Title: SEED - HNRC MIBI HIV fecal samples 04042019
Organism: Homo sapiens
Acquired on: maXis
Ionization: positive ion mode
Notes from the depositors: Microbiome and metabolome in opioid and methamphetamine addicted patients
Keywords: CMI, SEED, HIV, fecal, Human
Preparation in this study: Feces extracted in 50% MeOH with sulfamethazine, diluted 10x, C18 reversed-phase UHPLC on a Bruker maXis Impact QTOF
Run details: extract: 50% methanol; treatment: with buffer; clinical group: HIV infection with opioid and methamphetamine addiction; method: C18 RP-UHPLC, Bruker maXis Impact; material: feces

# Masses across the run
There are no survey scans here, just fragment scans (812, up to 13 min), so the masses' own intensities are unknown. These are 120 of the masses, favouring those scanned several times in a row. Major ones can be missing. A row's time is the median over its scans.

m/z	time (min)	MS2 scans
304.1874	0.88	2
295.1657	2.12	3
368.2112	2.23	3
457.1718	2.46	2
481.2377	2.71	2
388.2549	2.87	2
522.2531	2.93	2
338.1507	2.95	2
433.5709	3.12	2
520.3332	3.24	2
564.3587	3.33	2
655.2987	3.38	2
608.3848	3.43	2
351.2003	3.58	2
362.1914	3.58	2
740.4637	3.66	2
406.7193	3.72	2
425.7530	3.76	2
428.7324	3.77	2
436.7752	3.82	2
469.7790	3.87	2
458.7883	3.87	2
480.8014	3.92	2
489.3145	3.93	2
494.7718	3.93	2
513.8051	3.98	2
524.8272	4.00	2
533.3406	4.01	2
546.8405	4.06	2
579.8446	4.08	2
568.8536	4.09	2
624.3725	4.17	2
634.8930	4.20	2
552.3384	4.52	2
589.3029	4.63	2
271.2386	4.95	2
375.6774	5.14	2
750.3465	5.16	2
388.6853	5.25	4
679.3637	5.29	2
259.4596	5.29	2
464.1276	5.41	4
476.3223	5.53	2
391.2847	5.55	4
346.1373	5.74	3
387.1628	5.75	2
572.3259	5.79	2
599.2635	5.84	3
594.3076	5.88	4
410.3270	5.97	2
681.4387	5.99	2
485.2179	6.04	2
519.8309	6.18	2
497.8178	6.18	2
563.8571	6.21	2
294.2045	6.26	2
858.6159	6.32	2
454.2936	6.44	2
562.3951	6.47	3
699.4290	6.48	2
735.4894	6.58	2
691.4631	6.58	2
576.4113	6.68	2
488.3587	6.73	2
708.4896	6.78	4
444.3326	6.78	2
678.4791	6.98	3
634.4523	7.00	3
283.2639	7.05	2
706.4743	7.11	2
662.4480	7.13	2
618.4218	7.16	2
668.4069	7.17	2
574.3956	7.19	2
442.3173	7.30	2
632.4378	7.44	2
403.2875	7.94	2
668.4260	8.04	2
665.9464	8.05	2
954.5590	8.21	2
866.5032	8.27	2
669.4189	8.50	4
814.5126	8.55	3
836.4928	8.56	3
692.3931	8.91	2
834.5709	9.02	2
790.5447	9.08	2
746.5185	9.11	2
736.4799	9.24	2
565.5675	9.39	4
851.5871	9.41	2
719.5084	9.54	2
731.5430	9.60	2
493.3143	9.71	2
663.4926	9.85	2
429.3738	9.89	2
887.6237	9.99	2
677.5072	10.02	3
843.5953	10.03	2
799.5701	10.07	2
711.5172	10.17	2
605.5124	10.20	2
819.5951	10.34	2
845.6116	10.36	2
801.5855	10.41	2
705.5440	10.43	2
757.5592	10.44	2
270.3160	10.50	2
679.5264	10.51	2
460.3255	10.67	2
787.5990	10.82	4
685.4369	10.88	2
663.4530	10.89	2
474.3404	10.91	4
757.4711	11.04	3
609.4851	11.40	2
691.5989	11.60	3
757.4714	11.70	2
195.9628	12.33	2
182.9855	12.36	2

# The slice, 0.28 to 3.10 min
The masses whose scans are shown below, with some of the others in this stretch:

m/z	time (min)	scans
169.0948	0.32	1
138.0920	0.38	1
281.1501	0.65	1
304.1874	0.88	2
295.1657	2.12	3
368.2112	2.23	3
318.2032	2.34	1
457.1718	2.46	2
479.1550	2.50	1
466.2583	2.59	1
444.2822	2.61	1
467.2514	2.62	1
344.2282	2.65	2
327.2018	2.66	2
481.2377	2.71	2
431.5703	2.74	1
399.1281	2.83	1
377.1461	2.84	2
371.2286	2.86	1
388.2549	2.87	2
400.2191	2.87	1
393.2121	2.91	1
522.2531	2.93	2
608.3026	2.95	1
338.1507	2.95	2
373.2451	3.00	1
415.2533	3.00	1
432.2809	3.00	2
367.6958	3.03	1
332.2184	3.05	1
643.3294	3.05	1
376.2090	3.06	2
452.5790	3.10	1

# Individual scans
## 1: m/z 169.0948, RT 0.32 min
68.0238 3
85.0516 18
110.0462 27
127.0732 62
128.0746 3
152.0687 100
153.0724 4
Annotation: [M+H]+ of C4H8N8; best candidate, uncertain: 2-(4,6-diamino-1,3,5-triazin-2-yl)guanidine, NC(N)=Nc1nc(N)nc(N)n1.
Ranked candidates for C4H8N8 [M+H]+: 2-(4,6-diamino-1,3,5-triazin-2-yl)guanidine, NC(N)=Nc1nc(N)nc(N)n1: 67%; other: 33%

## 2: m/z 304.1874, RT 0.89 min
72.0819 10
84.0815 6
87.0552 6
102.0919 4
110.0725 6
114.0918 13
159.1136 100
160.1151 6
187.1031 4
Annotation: Tentatively Ser-Val-Val, CC(C)C(NC(=O)C(NC(=O)C(N)CO)C(C)C)C(=O)O or a related isomer (C13H25N3O5, [M+H]+).
Peaks: m/z 72.0819 C4H10N+; m/z 84.0815 C5H10N+; m/z 87.0552 C3H7N2O+; m/z 102.0919 C5H12NO+; m/z 110.0725 C5H8N3+; m/z 114.0918 C6H12NO+; m/z 159.1136 C7H15N2O2+

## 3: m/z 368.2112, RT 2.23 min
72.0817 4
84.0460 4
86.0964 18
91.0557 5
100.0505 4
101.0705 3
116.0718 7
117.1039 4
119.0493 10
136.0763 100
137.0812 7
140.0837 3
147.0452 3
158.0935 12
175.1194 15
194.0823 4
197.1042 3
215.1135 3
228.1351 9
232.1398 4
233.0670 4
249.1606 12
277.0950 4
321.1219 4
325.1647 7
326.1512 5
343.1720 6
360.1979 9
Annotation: Small ions: 136.0763 C8H10NO+, 116.0718 C5H10NO2+, 86.0964 C5H12N+. Often a marker: 136.0763 (tyrosine immonium), 86.0964 (leucine or isoleucine immonium); isomers are possible. No formula scored well. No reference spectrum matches.

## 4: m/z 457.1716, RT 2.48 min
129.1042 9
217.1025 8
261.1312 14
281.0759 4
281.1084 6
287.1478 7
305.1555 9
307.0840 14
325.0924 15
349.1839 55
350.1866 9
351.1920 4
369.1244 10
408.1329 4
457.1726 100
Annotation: No formula scored well. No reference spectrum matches.

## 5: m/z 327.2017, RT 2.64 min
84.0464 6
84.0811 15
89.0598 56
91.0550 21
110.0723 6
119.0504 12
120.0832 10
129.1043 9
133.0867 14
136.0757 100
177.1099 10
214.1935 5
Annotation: Small ions: 133.0867 C6H13O3+, 91.0550 C7H7+, 89.0598 C4H9O2+, 84.0811 C5H10N+. Often a marker: 91.0550 (benzyl or tropylium), 89.0598 (polyethylene glycol unit); isomers are possible. No formula scored well. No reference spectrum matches.

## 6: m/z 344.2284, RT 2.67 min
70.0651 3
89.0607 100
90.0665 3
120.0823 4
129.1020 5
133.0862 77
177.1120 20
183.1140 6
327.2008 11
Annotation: C14H30O8, seen as [M+NH4]+; assigned to heptaethylene glycol, OCCOCCOCCOCCOCCOCCOCCO.
Peaks: m/z 89.0607 C4H9O2+ (piece *CCOCCO); m/z 133.0862 C6H13O3+ (piece *CCOCCOCCO); m/z 177.1120 C8H17O4+ (piece *CCOCCOCCOCCO); m/z 327.2008 C14H31O8+ (loss of NH3)
Ranked candidates for C14H30O8 [M+NH4]+: heptaethylene glycol, OCCOCCOCCOCCOCCOCCOCCO: 95%; other: 5%

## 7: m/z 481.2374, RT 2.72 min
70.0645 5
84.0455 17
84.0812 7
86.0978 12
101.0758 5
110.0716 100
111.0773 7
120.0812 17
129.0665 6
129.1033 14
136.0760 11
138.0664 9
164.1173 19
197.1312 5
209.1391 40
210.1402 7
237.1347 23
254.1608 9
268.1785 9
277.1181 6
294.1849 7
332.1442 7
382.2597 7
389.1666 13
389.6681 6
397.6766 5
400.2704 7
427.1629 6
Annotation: Small ions: 138.0664 C6H8N3O+, 129.1033 C6H13N2O+, 129.0665 C5H9N2O2+, 120.0812 C8H10N+, 110.0716 C5H8N3+, 84.0812 C5H10N+, 84.0455 C4H6NO+, 70.0645 C4H8N+. Often a marker: 120.0812 (phenylalanine immonium), 110.0716 (histidine immonium), 84.0455 (glutamate or glutamine fragment); isomers are possible. No formula scored well. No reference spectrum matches.

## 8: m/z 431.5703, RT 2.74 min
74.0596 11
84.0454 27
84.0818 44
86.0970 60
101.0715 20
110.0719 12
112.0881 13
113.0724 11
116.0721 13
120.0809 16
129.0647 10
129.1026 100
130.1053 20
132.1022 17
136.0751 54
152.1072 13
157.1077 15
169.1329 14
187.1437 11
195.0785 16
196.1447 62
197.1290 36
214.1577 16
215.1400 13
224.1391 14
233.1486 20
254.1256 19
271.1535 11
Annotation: Small ions: 120.0809 C8H10N+, 101.0715 C4H9N2O+, 86.0970 C5H12N+, 84.0818 C5H10N+, 84.0454 C4H6NO+, 74.0596 C3H8NO+. Often a marker: 120.0809 (phenylalanine immonium), 86.0970 (leucine or isoleucine immonium), 84.0818 (lysine or pipecolate immonium); isomers are possible. No formula scored well. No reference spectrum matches.

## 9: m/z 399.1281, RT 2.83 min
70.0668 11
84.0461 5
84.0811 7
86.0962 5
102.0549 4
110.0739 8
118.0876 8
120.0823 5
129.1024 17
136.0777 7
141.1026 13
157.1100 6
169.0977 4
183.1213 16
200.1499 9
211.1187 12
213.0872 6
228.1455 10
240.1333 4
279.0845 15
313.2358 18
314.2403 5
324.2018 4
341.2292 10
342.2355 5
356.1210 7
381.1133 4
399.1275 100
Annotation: Composition C17H20N4NaO6+; not identified further. This scan alone may not settle the call.

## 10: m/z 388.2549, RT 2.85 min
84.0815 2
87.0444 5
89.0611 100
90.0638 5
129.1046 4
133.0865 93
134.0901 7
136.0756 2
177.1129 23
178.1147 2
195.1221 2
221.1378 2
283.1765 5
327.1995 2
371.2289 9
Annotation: Composition C16H38NO9+; not identified further.
Peaks: m/z 87.0444 C4H7O2+; m/z 133.0865 C6H13O3+; m/z 177.1129 C8H17O4+; m/z 283.1765 C12H27O7+; m/z 371.2289 C16H35O9+ (loss of NH3)

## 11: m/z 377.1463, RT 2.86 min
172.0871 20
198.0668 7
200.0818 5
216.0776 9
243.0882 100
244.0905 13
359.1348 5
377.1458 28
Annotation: Level 2: Riboflavin | C17H20N4O6 | [M+H]+ | Cc1cc2nc3c(=O)[nH]c(=O)nc-3n(CC(O)C(O)C(O)CO)c2cc1C Isomers are not excluded.
Peaks: m/z 172.0871 C10H10N3+; m/z 198.0668 C11H8N3O+; m/z 200.0818 C11H10N3O+; m/z 359.1348 C17H19N4O5+ (loss of H2O); m/z 377.1458 C17H21N4O6+ (precursor)

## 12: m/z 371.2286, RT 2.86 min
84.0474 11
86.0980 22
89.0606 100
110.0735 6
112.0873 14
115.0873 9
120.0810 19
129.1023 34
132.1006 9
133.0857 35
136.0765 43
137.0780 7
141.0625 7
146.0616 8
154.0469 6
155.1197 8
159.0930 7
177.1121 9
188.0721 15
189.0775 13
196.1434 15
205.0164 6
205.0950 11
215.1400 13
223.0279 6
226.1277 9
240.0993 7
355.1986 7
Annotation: Small ions: 136.0765 C8H10NO+, 120.0810 C8H10N+, 115.0873 C5H11N2O+, 112.0873 C5H10N3+, 89.0606 C4H9O2+. Often a marker: 136.0765 (tyrosine immonium), 120.0810 (phenylalanine immonium), 89.0606 (polyethylene glycol unit); isomers are possible. No formula scored well. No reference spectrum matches.

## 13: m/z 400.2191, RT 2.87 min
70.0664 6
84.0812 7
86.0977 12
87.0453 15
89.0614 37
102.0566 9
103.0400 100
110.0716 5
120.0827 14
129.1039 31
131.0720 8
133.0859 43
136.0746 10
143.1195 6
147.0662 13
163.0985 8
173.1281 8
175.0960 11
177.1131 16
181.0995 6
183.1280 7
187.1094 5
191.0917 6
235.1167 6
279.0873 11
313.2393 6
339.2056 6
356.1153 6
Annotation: Small ions: 110.0716 C5H8N3+, 103.0400 C4H7O3+, 84.0812 C5H10N+. No formula scored well. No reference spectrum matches.

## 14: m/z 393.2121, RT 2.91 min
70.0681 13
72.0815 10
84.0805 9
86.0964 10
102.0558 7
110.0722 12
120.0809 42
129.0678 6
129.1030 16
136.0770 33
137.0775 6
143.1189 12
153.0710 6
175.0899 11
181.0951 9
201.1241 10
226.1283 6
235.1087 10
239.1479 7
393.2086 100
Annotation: Small ions: 143.1189 C7H15N2O+, 136.0770 C8H10NO+, 129.1030 C6H13N2O+, 120.0809 C8H10N+, 102.0558 C4H8NO2+, 86.0964 C5H12N+, 84.0805 C5H10N+, 72.0815 C4H10N+. Often a marker: 136.0770 (tyrosine immonium), 120.0809 (phenylalanine immonium), 86.0964 (leucine or isoleucine immonium); isomers are possible. No formula scored well. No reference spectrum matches.

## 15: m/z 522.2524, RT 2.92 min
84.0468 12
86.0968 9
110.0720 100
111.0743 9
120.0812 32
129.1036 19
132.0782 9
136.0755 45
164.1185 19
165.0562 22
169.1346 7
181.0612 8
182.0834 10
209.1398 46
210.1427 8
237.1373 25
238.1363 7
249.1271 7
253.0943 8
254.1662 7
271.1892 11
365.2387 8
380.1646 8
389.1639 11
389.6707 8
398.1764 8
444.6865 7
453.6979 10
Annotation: Small ions: 169.1346 C9H17N2O+, 164.1185 C9H14N3+, 120.0812 C8H10N+, 86.0968 C5H12N+. Often a marker: 120.0812 (phenylalanine immonium); isomers are possible. No formula scored well. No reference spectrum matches.

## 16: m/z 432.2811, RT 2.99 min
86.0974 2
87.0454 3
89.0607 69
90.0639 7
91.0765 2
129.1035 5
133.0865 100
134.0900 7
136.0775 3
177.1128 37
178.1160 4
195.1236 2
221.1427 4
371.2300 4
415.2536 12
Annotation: [M+NH4]+ of C18H38O10, probably Nonaethylene glycol, OCCOCCOCCOCCOCCOCCOCCOCCOCCO.
Peaks: m/z 89.0607 C4H9O2+ (piece *CCOCCO); m/z 133.0865 C6H13O3+ (piece *CCOCCOCCO); m/z 177.1128 C8H17O4+ (piece *CCOCCOCCOCCO); m/z 371.2300 C16H35O9+ (piece *OCCOCCOCCOCCOCCOCCOCCOCCO); m/z 415.2536 C18H39O10+ (loss of NH3)
Ranked candidates for C18H38O10 [M+NH4]+: Nonaethylene glycol, OCCOCCOCCOCCOCCOCCOCCOCCOCCO: 87%; other: 13%

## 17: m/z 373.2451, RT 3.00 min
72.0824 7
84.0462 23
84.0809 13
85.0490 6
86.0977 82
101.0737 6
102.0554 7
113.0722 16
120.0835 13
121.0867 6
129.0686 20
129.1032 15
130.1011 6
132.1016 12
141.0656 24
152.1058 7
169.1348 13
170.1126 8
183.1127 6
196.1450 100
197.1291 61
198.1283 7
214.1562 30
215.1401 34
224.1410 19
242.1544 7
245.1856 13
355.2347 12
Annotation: C17H33N4O5+; most likely C17H32N4O5 as [M+H]+. No structure assigned.
Peaks: m/z 84.0809 C5H10N+; m/z 102.0554 C4H8NO2+; m/z 113.0722 C5H9N2O+; m/z 129.1032 C6H13N2O+; m/z 132.1016 C6H14NO2+; m/z 141.0656 C6H9N2O2+; m/z 169.1348 C9H17N2O+; m/z 183.1127 C9H15N2O2+; m/z 196.1450 C10H18N3O+; m/z 197.1291 C10H17N2O2+; m/z 198.1283 C14H16N+; m/z 214.1562 C10H20N3O2+; m/z 215.1401 C10H19N2O3+; m/z 224.1410 C11H18N3O2+; m/z 242.1544 C16H20NO+; m/z 245.1856 C12H25N2O3+; m/z 355.2347 C17H31N4O4+ (loss of H2O)
Ranked candidates for C17H32N4O5 [M+H]+: Gln-Ile-Leu, CCC(C)C(NC(=O)C(N)CCC(N)=O)C(=O)NC(CC(C)C)C(=O)O: 13%; Gln-Leu-Leu, CC(C)CC(NC(=O)C(CC(C)C)NC(=O)C(N)CCC(N)=O)C(=O)O: 12%; Gln-Leu-Ile, CCC(C)C(NC(=O)C(CC(C)C)NC(=O)C(N)CCC(N)=O)C(=O)O: 8%; Gln-Ile-Ile, CCC(C)C(NC(=O)C(NC(=O)C(N)CCC(N)=O)C(C)CC)C(=O)O: 6%; other: 61%

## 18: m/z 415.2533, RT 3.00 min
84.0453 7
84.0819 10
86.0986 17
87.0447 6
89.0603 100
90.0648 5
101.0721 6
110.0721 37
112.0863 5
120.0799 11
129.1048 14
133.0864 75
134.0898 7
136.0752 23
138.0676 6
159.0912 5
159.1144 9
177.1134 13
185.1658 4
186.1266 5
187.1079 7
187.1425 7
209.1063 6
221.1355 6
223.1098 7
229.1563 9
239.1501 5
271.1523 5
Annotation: Elutes with scan 16, and the two masses fit one molecule, C18H38O10, as [M+NH4]+ there and [M+H]+ here. Without that clue: Small ions: 133.0864 C6H13O3+, 101.0721 C4H9N2O+, 89.0603 C4H9O2+, 87.0447 C4H7O2+, 84.0819 C5H10N+, 84.0453 C4H6NO+. Often a marker: 133.0864 (polyethylene glycol unit), 89.0603 (polyethylene glycol unit); isomers are possible. No formula scored well. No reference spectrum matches.

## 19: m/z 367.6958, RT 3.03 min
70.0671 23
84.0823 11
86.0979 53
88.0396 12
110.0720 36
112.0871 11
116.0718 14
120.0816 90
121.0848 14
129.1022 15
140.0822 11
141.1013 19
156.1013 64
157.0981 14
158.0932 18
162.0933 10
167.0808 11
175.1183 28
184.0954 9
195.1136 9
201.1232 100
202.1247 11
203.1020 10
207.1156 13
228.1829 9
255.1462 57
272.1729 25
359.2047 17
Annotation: Small ions: 140.0822 C6H10N3O+, 120.0816 C8H10N+, 116.0718 C5H10NO2+, 112.0871 C5H10N3+, 88.0396 C3H6NO2+. Often a marker: 120.0816 (phenylalanine immonium); isomers are possible. No formula scored well. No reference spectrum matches.

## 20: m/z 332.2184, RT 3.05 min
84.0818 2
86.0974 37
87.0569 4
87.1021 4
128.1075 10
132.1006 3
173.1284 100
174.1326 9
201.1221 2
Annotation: C15H30N3O5+; most likely C15H29N3O5 as [M+H]+. No structure assigned. Class: Carboxylic acids and derivatives.
Peaks: m/z 86.0974 C5H12N+; m/z 128.1075 C7H14NO+; m/z 173.1284 C8H17N2O2+
Ranked candidates for C15H29N3O5 [M+H]+: Ser-Ile-Ile, CCC(C)C(NC(=O)C(NC(=O)C(N)CO)C(C)CC)C(=O)O: 16%; Ser-Ile-Leu, CCC(C)C(NC(=O)C(N)CO)C(=O)NC(CC(C)C)C(=O)O: 10%; Ser-Leu-Leu, CC(C)CC(NC(=O)C(CC(C)C)NC(=O)C(N)CO)C(=O)O: 4%; Ser-Leu-Ile, CCC(C)C(NC(=O)C(CC(C)C)NC(=O)C(N)CO)C(=O)O: 4%; other: 66%

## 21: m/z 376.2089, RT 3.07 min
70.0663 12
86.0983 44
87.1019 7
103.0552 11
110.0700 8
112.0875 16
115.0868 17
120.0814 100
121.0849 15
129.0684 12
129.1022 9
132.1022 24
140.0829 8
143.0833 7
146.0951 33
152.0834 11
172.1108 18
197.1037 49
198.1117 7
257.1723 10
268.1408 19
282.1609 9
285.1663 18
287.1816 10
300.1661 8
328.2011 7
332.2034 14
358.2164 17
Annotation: Small ions: 120.0814 C8H10N+, 115.0868 C5H11N2O+, 103.0552 C8H7+. Often a marker: 120.0814 (phenylalanine immonium); isomers are possible. No formula scored well. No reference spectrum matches.

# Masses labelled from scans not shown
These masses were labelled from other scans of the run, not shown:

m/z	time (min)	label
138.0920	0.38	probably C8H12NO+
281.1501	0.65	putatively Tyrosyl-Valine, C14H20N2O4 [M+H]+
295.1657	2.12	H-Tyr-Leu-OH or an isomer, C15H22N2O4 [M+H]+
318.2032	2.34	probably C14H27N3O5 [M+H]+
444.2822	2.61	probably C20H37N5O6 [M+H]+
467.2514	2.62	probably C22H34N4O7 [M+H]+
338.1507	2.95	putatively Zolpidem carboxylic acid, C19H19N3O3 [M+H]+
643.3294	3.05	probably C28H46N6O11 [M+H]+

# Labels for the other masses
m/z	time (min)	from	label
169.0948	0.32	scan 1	tentatively 2-(4,6-diamino-1,3,5-triazin-2-yl)guanidine, C4H8N8 [M+H]+
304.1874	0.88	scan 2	tentatively Ser-Val-Val or an isomer, C13H25N3O5 [M+H]+
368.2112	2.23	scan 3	unassigned
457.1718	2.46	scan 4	unassigned
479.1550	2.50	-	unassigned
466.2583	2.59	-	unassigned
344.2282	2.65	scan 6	heptaethylene glycol, C14H30O8 [M+NH4]+, usually a lab contaminant
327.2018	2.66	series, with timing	probably [M+H]+ of the molecule that gives 344.2282 (heptaethylene glycol), usually a lab contaminant
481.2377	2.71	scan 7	unassigned
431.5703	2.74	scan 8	unassigned
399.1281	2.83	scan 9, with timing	probably [M+Na]+ of the molecule that gives 377.1461 (putatively Riboflavin)
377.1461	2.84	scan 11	putatively Riboflavin, C17H20N4O6 [M+H]+
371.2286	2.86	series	probably a PEG-type polymer or detergent, one of a series with steps of C2H4O
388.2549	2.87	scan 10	C16H38NO9+
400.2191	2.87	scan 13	unassigned
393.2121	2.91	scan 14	unassigned
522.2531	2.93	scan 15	unassigned
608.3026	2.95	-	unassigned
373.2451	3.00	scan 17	probably C17H32N4O5 [M+H]+
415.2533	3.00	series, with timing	probably [M+H]+ of the molecule that gives 432.2809 (likely Nonaethylene glycol), usually a lab contaminant
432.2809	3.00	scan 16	likely Nonaethylene glycol, C18H38O10 [M+NH4]+, usually a lab contaminant
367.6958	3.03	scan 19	unassigned
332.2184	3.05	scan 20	probably C15H29N3O5 [M+H]+
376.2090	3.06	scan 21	unassigned
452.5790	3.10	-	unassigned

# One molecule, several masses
- At 2.65 min, 2 masses probably come from one molecule, heptaethylene glycol (C14H30O8), usually a lab contaminant: 344.2282 [M+NH4]+ and 327.2018 [M+H]+.
- At 2.84 min, 2 masses probably come from one molecule, putatively Riboflavin (C17H20N4O6): 377.1461 [M+H]+ and 399.1281 [M+Na]+.
- At 3.00 min, 2 masses probably come from one molecule, likely Nonaethylene glycol (C18H38O10), usually a lab contaminant: 432.2809 [M+NH4]+ and 415.2533 [M+H]+.